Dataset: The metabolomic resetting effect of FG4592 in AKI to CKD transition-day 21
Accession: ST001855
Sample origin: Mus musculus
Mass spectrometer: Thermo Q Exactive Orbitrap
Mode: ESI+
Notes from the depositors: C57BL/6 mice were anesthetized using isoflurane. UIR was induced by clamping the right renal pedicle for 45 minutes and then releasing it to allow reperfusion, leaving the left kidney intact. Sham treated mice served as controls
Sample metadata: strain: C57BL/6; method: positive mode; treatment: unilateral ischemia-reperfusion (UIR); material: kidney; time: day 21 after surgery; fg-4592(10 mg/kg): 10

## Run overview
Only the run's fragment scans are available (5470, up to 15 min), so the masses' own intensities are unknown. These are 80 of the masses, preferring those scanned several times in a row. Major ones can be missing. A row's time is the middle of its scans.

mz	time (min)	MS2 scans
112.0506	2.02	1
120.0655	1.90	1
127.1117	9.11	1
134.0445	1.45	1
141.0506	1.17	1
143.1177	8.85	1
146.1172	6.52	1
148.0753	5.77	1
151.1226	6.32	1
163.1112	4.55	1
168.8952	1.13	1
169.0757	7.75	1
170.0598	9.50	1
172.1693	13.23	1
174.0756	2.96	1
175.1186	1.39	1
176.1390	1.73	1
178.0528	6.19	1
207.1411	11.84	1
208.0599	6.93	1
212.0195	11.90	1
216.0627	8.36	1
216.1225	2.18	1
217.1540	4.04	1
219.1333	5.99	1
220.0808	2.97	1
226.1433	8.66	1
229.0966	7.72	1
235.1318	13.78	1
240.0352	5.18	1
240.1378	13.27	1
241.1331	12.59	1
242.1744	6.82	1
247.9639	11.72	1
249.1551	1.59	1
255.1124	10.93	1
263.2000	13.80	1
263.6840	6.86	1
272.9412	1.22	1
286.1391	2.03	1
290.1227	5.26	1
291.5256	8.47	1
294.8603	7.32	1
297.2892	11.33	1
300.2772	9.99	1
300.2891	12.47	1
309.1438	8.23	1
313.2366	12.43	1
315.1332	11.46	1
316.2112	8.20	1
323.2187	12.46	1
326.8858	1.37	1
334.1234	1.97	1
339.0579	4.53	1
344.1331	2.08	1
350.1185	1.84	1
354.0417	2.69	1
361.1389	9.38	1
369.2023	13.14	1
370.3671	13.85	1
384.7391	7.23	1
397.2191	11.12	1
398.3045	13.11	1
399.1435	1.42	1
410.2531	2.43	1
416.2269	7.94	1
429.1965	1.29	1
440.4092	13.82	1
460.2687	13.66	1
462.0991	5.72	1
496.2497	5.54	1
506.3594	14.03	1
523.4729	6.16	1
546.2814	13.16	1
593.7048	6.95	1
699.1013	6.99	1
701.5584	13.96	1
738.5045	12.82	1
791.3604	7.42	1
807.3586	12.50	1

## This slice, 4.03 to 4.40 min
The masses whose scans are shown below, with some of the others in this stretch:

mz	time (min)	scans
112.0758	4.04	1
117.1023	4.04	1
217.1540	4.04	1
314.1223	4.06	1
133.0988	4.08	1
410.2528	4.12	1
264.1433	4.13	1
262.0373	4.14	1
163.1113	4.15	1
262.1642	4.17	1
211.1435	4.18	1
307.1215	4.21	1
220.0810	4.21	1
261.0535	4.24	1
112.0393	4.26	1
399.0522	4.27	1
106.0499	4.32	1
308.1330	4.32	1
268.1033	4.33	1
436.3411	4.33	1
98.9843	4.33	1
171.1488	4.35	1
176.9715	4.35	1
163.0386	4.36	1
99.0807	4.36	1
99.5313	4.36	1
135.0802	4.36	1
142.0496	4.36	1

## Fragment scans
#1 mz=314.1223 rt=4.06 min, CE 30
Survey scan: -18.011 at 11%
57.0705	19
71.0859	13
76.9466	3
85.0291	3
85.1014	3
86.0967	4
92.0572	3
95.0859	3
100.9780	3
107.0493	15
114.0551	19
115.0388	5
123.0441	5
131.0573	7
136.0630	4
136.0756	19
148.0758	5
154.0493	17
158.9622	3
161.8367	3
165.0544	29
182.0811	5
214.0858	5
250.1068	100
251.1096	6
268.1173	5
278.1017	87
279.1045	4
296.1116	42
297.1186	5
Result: Likely formula C14H19NO7 ([M+H]+, ion C14H20NO7+). Estimated probability 0.98. Class: Carboxylic acids and derivatives.
Candidates for C14H19NO7 [M+H]+, with the chance of each:
  O=C(O)C(Cc1ccc(O)cc1)NCC1(O)OCC(O)C1O (in silico): 0.08
  O=C(O)C(Cc1ccc(O)cc1)NCC(=O)C(O)C(O)CO (in silico): 0.04
  not listed: 0.88
Fragment ions:
  278.1017 C14H16NO5+ (2 H2O lost)
  268.1173 C13H18NO5+ (CH2O2 lost)
  250.1068 C13H16NO4+ (CH2O2 + H2O lost)
  214.0858 C13H12NO2+
  182.0811 C9H12NO3+
  165.0544 C9H9O3+
  154.0493 C7H8NO3+
  148.0758 C9H10NO+
  136.0756 C8H10NO+
  123.0441 C7H7O2+
  115.0388 C5H7O3+
  114.0551 C5H8NO2+
  107.0493 C7H7O+
  86.0967 C5H12N+
  71.0859 C5H11+
  57.0705 C4H9+

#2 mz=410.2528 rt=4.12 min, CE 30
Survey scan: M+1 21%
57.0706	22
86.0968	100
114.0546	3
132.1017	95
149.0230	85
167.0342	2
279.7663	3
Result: Best ion formula, uncertain: C22H36NO6+. Estimated probability 0.83.
Fragment ions:
  149.0230 C8H5O3+
  132.1017 C6H14NO2+
  86.0968 C5H12N+
  57.0706 C4H9+

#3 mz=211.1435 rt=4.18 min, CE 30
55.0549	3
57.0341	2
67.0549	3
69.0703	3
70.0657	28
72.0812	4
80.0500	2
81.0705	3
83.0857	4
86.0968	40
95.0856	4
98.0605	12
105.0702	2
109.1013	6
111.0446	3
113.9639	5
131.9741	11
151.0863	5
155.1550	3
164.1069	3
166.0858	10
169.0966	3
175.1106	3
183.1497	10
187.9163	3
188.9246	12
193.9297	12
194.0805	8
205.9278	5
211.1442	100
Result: The ion is C11H19N2O2+. Estimated probability 0.98. Class: Carboxylic acids and derivatives.
Fragment ions:
  211.1442 precursor
  183.1497 C10H19N2O+ (CO lost)
  169.0966 C8H13N2O2+ (C3H6 lost)
  166.0858 C9H12NO2+ (C2H7N lost)
  164.1069 C10H14NO+ (CH5NO lost)
  155.1550 C9H19N2+ (C2O2 lost)
  151.0863 C8H11N2O+ (C3H8O lost)
  111.0446 C6H7O2+
  109.1013 C8H13+
  105.0702 C8H9+
  98.0605 C5H8NO+
  95.0856 C7H11+
  86.0968 C5H12N+
  83.0857 C6H11+
  81.0705 C6H9+
  80.0500 C5H6N+
  72.0812 C4H10N+
  70.0657 C4H8N+
  69.0703 C5H9+
  67.0549 C5H7+
  57.0341 C3H5O+
  55.0549 C4H7+

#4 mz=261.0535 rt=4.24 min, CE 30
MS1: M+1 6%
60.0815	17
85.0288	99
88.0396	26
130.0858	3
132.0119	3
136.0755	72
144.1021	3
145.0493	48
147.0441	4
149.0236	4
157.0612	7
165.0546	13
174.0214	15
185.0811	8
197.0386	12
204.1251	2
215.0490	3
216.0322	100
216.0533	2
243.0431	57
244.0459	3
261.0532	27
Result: The ion is C9H13N2O5S+. Estimated probability 0.99.
Fragment ions:
  261.0532 precursor
  243.0431 C9H11N2O4S+ (H2O lost)
  216.0322 C8H10NO4S+ (CH3NO lost)
  197.0386 C8H9N2O2S+ (CH2O2 + H2O lost)
  185.0811 C9H13O4+ (N2OS lost)
  174.0214 C6H8NO3S+ (C3H5NO2 lost)
  165.0546 C9H9O3+ (H4N2O2S lost)
  157.0612 C6H9N2O3+
  145.0493 C6H9O4+
  136.0755 C8H10NO+
  88.0396 C3H6NO2+
  85.0288 C4H5O2+
  60.0815 C3H10N+

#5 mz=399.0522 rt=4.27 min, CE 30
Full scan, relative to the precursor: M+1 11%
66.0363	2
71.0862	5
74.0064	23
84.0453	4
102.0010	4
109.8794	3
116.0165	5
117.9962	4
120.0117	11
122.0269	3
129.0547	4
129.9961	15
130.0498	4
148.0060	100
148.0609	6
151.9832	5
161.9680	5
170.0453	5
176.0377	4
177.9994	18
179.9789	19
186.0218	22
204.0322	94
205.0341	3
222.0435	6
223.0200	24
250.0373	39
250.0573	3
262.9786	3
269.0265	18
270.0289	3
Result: Likely formula C12H18N2O9S2 ([M+H]+, ion C12H19N2O9S2+). Estimated probability 0.94. Class: Carboxylic acids and derivatives.
Candidates for C12H18N2O9S2 [M+H]+, with the chance of each:
  O=CNC(CSSCC(NC(CCC(=O)O)C(=O)O)C(=O)O)C(=O)O (in silico): 0.13
  not listed: 0.87
Fragment ions:
  269.0265 C7H13N2O5S2+
  250.0373 C8H12NO6S+
  222.0435 C7H12NO5S+
  204.0322 C7H10NO4S+
  186.0218 C7H8NO3S+
  179.9789 C4H6NO3S2+
  177.9994 C5H8NO2S2+
  170.0453 C7H8NO4+
  148.0609 C5H10NO4+
  148.0060 C4H6NO3S+
  130.0498 C5H8NO3+
  129.9961 C4H4NO2S+
  120.0117 C3H6NO2S+
  116.0165 C4H6NOS+
  74.0064 C2H4NS+
  71.0862 C5H11+

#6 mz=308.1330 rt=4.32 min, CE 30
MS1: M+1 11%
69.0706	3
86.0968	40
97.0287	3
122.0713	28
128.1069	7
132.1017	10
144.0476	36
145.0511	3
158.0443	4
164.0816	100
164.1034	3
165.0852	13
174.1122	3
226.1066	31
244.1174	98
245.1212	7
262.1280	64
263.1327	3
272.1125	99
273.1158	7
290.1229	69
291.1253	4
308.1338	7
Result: Likely formula C12H21NO8 ([M+H]+, ion C12H22NO8+). Estimated probability 0.94. Class: Carboxylic acids and derivatives.
Candidates for C12H21NO8 [M+H]+, with the chance of each:
  CC(C)CC(NC(=O)C1OC(O)C(O)C(O)C1O)C(=O)O (in silico): 0.10
  not listed: 0.90
Fragment ions:
  308.1338 precursor
  290.1229 C12H20NO7+ (H2O lost)
  272.1125 C12H18NO6+ (2 H2O lost)
  262.1280 C11H20NO6+ (CH2O2 lost)
  244.1174 C11H18NO5+ (CH2O2 + H2O lost)
  158.0443 C6H8NO4+
  132.1017 C6H14NO2+
  128.1069 C7H14NO+
  86.0968 C5H12N+

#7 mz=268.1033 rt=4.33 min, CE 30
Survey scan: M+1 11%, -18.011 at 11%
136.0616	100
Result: The ion is C10H14N5O4+. Estimated probability 0.99.
Candidates for C10H13N5O4 [M+H]+, with the chance of each:
  2-(hydroxymethyl)-5-(2-imino-1H-purin-9-yl)oxolane-3,4-diol, N=c1nc2c(c[nH]1)ncn2C1OC(CO)C(O)C1O: 0.08
  Adenosine, Nc1ncnc2c1ncn2C1OC(CO)C(O)C1O: 0.05
  Nc1nncc2c1ncn2C1OC(CO)C(O)C1O: 0.04
  2-(6-aminopurin-9-yl)oxane-3,4,5-triol, Nc1ncnc2c1ncn2C1OCC(O)C(O)C1O: 0.03
  not listed: 0.80
Fragment ions:
  136.0616 C5H6N5+

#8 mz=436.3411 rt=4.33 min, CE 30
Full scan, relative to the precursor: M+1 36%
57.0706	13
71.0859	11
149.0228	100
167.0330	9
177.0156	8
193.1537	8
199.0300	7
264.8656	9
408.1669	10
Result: Likely formula C26H42O4 ([M+NH4]+, ion C26H46NO4+). Estimated probability 0.87. Class: Benzene and substituted derivatives. This scan alone may not settle the call.
Candidates for C26H42O4 [M+NH4]+, with the chance of each:
  Dinonyl phthalate, CCCCCCCCCOC(=O)c1ccccc1C(=O)OCCCCCCCCC: 0.10
  Octyl decyl phthalate, CCCCCCCCCCOC(=O)c1ccccc1C(=O)OCCCCCCCC: 0.05
  1-O-heptyl 2-O-undecyl benzene-1,2-dicarboxylate, CCCCCCCCCCCOC(=O)c1ccccc1C(=O)OCCCCCCC: 0.03
  bis(2-ethylheptyl) benzene-1,2-dicarboxylate, CCCCCC(CC)COC(=O)c1ccccc1C(=O)OCC(CC)CCCCC: 0.03
  not listed: 0.79
Fragment ions:
  149.0228 C8H5O3+
  71.0859 C5H11+
  57.0706 C4H9+

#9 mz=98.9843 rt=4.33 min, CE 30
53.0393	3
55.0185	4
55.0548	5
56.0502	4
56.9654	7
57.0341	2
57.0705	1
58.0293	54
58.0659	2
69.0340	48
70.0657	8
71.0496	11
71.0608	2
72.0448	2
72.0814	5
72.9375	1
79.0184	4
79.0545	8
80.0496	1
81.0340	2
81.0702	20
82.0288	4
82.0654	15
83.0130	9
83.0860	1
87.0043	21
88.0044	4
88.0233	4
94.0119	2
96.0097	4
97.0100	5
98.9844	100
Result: Not annotated. The spectrum may be mixed.

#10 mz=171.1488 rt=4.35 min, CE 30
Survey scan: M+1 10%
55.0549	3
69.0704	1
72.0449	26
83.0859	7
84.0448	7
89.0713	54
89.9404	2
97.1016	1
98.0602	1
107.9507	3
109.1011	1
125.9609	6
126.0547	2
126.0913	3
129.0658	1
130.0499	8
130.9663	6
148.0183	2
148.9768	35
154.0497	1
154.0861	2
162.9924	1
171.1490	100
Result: Best ion formula, uncertain: C9H19N2O+. Estimated probability 0.66.
Candidates for C9H18N2O [M+H]+, with the chance of each:
  3-Cyclohexyl-1,1-dimethylurea, CN(C)C(=O)NC1CCCCC1: 0.39
  not listed: 0.61
Fragment ions:
  171.1490 precursor
  126.0913 C7H12NO+ (C2H7N lost)
  89.0713 C3H9N2O+ (C6H10 lost)
  84.0448 C4H6NO+ (C5H13N lost)
  83.0859 C6H11+ (C3H8N2O lost)
  72.0449 C3H6NO+ (C6H13N lost)
  55.0549 C4H7+

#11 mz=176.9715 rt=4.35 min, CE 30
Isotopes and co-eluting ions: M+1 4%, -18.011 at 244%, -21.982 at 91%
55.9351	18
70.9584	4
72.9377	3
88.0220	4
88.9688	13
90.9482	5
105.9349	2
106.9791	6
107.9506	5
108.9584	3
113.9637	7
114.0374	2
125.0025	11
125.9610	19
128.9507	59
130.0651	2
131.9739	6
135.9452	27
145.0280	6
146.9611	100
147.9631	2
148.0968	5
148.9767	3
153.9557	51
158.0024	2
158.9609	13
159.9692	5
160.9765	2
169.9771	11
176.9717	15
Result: Reads as inorganic or metal-containing ion. Estimated probability 0.80.

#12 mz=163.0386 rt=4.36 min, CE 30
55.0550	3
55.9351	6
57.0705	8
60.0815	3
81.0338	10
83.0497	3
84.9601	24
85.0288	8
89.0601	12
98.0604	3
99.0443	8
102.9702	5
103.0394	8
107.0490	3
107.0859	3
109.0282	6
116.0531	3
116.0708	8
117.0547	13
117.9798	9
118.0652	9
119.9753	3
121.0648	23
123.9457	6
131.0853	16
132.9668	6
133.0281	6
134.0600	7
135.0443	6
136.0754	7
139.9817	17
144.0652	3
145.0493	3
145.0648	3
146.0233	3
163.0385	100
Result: The ion is C9H7O3+. This ion alone may not settle the call. The spectrum may be mixed.

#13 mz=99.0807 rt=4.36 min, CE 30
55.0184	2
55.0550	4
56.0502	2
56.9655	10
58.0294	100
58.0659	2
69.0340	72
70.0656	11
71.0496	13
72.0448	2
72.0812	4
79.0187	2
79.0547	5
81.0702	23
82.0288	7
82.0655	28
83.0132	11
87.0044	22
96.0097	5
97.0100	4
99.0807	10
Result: Low-mass fragments fit 81.0702 C6H9+, 71.0496 C4H7O+, 70.0656 C4H8N+, 69.0340 C4H5O+. The spectrum may be mixed.

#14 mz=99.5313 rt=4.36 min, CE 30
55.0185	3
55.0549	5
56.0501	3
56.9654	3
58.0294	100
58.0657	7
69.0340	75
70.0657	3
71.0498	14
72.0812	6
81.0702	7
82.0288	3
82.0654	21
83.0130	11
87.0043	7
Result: Not annotated. The spectrum may be mixed.

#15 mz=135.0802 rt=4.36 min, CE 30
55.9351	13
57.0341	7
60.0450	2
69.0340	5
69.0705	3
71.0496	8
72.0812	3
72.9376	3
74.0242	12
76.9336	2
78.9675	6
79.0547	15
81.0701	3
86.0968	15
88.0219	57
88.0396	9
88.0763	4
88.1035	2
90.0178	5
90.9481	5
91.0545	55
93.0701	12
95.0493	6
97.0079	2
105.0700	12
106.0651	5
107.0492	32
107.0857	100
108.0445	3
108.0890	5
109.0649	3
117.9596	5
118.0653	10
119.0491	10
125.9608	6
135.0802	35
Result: Neutral losses: CO to 107.0857, C2H4 to 107.0492. Low-mass fragments fit 107.0857 C8H11+, 107.0492 C7H7O+, 106.0651 C7H8N+, 105.0700 C8H9+, 95.0493 C6H7O+, 93.0701 C7H9+, 91.0545 C7H7+, 86.0968 C5H12N+, 79.0547 C6H7+, 71.0496 C4H7O+, 57.0341 C3H5O+. The spectrum may be mixed.

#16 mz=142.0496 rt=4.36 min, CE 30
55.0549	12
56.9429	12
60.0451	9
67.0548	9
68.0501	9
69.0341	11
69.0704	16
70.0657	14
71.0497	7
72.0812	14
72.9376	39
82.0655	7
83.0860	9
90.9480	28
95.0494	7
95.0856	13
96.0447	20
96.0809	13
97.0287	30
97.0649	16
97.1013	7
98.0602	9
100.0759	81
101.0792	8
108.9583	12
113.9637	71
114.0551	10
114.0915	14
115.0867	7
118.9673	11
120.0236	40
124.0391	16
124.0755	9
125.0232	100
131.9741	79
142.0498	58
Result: Best ion formula, uncertain: C6H8NO3+. Much of the strong signal is not assigned to this ion. The spectrum may be mixed.

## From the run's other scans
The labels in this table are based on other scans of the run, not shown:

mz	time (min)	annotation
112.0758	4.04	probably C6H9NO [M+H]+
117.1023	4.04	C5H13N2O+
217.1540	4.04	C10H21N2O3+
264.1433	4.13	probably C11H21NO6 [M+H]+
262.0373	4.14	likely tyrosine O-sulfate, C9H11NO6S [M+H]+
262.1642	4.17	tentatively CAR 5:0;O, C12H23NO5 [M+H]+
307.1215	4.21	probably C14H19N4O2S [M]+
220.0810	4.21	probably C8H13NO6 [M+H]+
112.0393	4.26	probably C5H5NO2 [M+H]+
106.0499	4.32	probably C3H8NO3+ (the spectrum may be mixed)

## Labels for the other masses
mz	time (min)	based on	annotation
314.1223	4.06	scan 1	probably C14H19NO7 [M+H]+
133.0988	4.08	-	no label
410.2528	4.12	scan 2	tentatively C22H36NO6+
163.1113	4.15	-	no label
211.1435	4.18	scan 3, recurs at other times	C11H19N2O2+ (perhaps background, or a peak's tail)
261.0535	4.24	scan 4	C9H13N2O5S+
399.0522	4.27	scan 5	probably C12H18N2O9S2 [M+H]+
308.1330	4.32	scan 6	probably C12H21NO8 [M+H]+
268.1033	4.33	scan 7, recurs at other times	C10H14N5O4+ (perhaps background, or a peak's tail)
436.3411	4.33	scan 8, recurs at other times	probably C26H42O4 [M+NH4]+ (perhaps background, or a peak's tail)
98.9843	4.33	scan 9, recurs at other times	no label (perhaps background, or a peak's tail)
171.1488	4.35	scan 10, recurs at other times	tentatively C9H19N2O+ (perhaps background, or a peak's tail)
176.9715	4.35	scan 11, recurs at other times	probably an inorganic or metal-containing ion (perhaps background, or a peak's tail)
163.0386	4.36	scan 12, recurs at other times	probably C9H7O3+ (the spectrum may be mixed) (perhaps background, or a peak's tail)
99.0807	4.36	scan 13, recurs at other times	no label (perhaps background, or a peak's tail)
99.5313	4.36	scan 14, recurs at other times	no label (perhaps background, or a peak's tail)
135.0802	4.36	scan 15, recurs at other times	no label (perhaps background, or a peak's tail)
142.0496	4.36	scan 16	tentatively C6H8NO3+ (the spectrum may be mixed)